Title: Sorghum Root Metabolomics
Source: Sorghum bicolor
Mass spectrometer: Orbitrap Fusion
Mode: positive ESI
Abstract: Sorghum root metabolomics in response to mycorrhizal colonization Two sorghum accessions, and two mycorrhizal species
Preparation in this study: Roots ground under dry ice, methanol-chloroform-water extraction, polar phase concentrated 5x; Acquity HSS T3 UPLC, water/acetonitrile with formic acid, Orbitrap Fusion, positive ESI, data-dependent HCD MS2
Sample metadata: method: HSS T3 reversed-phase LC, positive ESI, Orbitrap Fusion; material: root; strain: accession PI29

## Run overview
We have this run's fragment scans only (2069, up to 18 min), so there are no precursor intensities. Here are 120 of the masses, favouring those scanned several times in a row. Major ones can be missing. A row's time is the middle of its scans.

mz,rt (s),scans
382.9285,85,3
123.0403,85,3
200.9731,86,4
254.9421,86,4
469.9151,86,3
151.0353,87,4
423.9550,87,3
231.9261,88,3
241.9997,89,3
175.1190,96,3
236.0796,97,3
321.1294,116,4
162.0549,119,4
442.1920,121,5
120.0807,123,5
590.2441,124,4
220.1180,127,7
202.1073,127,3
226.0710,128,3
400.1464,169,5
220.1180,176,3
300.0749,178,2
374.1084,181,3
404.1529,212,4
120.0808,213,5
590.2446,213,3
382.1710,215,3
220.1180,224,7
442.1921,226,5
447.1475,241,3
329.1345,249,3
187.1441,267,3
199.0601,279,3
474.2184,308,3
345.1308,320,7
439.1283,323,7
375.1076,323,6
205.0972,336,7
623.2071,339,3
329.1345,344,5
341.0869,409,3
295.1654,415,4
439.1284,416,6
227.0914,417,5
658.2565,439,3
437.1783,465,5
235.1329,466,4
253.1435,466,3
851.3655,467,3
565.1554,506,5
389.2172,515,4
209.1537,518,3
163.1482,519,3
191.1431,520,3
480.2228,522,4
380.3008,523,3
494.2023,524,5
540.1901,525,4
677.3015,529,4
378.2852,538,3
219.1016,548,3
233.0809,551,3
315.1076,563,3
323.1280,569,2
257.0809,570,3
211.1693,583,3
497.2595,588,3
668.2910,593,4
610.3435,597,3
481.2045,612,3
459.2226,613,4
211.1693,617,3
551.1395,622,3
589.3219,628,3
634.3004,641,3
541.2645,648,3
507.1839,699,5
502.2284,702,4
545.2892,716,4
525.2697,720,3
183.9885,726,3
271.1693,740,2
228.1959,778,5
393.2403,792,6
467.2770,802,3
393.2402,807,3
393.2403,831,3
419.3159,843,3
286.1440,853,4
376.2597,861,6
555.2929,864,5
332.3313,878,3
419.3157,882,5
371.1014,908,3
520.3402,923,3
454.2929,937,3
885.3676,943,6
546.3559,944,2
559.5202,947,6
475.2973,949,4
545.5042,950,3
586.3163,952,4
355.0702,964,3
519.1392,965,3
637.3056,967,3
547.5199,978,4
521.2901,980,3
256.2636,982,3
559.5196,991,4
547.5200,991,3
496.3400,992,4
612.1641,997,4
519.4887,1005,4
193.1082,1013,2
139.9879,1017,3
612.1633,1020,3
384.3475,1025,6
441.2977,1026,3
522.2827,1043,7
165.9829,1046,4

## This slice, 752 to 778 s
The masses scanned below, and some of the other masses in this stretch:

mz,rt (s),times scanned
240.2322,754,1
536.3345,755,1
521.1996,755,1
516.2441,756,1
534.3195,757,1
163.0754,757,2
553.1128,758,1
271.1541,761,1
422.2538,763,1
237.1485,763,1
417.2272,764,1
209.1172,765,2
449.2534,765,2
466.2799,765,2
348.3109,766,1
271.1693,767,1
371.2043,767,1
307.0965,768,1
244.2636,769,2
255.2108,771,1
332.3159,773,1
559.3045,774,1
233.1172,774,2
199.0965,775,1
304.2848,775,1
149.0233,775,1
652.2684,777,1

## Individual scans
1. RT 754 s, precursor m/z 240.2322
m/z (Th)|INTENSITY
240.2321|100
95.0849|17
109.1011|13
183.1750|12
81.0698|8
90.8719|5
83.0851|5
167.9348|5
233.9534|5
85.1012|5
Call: Best ion formula, uncertain: C15H30NO+.

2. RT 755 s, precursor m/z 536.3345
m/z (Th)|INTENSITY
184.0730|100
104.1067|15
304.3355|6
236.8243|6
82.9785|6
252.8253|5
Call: Probably PC 18:1, C26H50NO8P, as [M+H]+.

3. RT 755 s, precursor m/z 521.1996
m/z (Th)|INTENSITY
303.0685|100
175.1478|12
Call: C24H34NaO11+; most likely C24H34O11 as [M+Na]+. No structure assigned. This ion alone may not settle the call.

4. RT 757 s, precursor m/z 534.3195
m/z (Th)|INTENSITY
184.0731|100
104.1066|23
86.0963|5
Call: Probably PC 18:2, C26H48NO8P, as [M+H]+.

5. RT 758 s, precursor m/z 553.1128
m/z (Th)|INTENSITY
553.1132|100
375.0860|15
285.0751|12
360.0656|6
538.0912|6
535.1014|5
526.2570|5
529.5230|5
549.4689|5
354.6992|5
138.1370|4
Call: Losses from the precursor: H2O to 535.1014. The ion is C31H21O10+. This scan alone may not settle the call.

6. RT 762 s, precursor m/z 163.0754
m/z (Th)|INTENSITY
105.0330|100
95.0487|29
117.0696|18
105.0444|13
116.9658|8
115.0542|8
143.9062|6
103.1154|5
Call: The ion is C10H11O2+.

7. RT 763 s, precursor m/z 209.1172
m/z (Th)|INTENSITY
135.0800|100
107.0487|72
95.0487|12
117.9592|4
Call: The ion is C12H17O3+.

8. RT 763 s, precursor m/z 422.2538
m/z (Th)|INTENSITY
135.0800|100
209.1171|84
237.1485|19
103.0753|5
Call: [M+NH4]+ of C23H32O6; best candidate, uncertain: CCOCC(O)COc1ccc(C(C)(C)c2ccc(OCC(O)CO)cc2)cc1. Likely class: Benzene and substituted derivatives.
Structure candidates for C23H32O6 [M+NH4]+, most likely first:
  CCOCC(O)COc1ccc(C(C)(C)c2ccc(OCC(O)CO)cc2)cc1, p=0.56
  none of these, p=0.44

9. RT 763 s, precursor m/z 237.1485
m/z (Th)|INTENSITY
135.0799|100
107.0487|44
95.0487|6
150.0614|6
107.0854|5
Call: C14H21O3+; most likely C14H20O3 as [M+H]+. No structure assigned.

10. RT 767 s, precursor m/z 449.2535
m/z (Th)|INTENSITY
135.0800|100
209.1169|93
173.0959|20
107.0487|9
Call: C25H37O7+; most likely C25H36O7 as [M+H]+. No structure assigned. Likely class: Benzene and substituted derivatives.
Structure candidates for C25H36O7 [M+H]+, most likely first:
  CC(C)(c1ccc(OCC(O)CO)cc1)c1ccc(OCC(O)COCCCCO)cc1 (in silico), p=0.11
  none of these, p=0.89

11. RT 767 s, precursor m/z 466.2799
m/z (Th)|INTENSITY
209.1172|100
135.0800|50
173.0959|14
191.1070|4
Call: Appears at about the same time as scan 10, and the two masses fit one molecule, C25H36O7, as [M+H]+ there and [M+NH4]+ here. The ion is then C25H40NO7+.

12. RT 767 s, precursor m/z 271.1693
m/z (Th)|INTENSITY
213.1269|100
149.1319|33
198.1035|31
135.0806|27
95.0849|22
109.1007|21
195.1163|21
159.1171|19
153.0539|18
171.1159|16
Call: Best ion formula, uncertain: C18H23O2+.

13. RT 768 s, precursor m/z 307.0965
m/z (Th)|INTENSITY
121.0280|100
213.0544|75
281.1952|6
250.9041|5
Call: C19H15O4+; most likely C19H14O4 as [M+H]+. No structure assigned.
Structure candidates for C19H14O4 [M+H]+, most likely first:
  Cc1ccc2occ(C=CC(=O)c3ccccc3O)c(=O)c2c1, p=0.24
  none of these, p=0.76

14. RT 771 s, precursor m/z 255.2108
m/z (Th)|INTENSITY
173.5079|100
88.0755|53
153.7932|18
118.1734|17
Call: Best ion formula, uncertain: C19H27+. This scan alone may not settle the call. Much of the strong signal is not assigned to this ion.

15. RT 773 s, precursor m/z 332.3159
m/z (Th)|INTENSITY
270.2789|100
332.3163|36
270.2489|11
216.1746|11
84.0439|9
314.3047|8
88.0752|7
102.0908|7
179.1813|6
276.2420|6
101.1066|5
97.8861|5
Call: C19H42NO3+; most likely C19H41NO3 as [M+H]+. No structure assigned.
Structure candidates for C19H41NO3 [M+H]+, most likely first:
  CCCCCCCCCCCCCN(CCO)CCOCCO (in silico), p=0.16
  none of these, p=0.84

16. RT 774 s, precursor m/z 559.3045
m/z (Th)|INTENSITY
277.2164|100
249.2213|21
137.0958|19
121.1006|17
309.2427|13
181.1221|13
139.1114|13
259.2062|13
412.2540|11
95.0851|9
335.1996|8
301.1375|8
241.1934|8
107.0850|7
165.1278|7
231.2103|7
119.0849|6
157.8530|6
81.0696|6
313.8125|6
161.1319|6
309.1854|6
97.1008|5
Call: Fragments with one fitting formula: 139.1114 C9H15O+, 137.0958 C9H13O+, 121.1006 C9H13+, 107.0850 C8H11+, 95.0851 C7H11+. No formula scored well. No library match.

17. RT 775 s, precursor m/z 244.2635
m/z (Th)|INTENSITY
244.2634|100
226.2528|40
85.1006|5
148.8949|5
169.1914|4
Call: Losses from the precursor: H2O to 226.2528. C15H34NO+; most likely C15H33NO as [M+H]+. No structure assigned.

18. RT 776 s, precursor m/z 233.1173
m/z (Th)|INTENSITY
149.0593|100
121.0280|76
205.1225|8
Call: The ion is C14H17O3+. Likely class: Organooxygen compounds.

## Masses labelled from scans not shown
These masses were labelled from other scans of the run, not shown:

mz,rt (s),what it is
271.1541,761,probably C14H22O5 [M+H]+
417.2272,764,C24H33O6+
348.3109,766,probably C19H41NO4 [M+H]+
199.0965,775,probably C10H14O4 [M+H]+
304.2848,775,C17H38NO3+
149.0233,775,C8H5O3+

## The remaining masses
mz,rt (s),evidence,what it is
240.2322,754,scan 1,tentatively C15H30NO+
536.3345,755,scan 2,"likely PC 18:1, C26H50NO8P [M+H]+"
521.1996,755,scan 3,probably C24H34O11 [M+Na]+
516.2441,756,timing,probably [M+NH4]+ of the molecule that gives 521.1996 (C24H34O11)
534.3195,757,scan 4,"likely PC 18:2, C26H48NO8P [M+H]+"
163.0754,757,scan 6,C10H11O2+
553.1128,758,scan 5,probably C31H21O10+
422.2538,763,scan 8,"tentatively CCOCC(O)COc1ccc(C(C)(C)c2ccc(OCC(O)CO)cc2)cc1, C23H32O6 [M+NH4]+"
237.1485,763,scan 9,probably C14H20O3 [M+H]+
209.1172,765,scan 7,C12H17O3+
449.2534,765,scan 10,probably C25H36O7 [M+H]+
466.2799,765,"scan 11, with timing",probably [M+NH4]+ of the molecule that gives 449.2534 (C25H36O7)
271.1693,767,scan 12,tentatively C18H23O2+
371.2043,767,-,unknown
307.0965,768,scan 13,probably C19H14O4 [M+H]+
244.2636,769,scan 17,probably C15H33NO [M+H]+
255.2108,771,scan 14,tentatively C19H27+ (the spectrum may be mixed)
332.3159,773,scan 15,probably C19H41NO3 [M+H]+
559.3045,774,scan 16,unknown
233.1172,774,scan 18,C14H17O3+
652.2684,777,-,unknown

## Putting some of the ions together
- At 755 s, 2 masses probably come from one molecule, C24H34O11: 521.1996 [M+Na]+ and 516.2441 [M+NH4]+.
- At 765 s, 2 masses probably come from one molecule, C25H36O7: 449.2534 [M+H]+ and 466.2799 [M+NH4]+.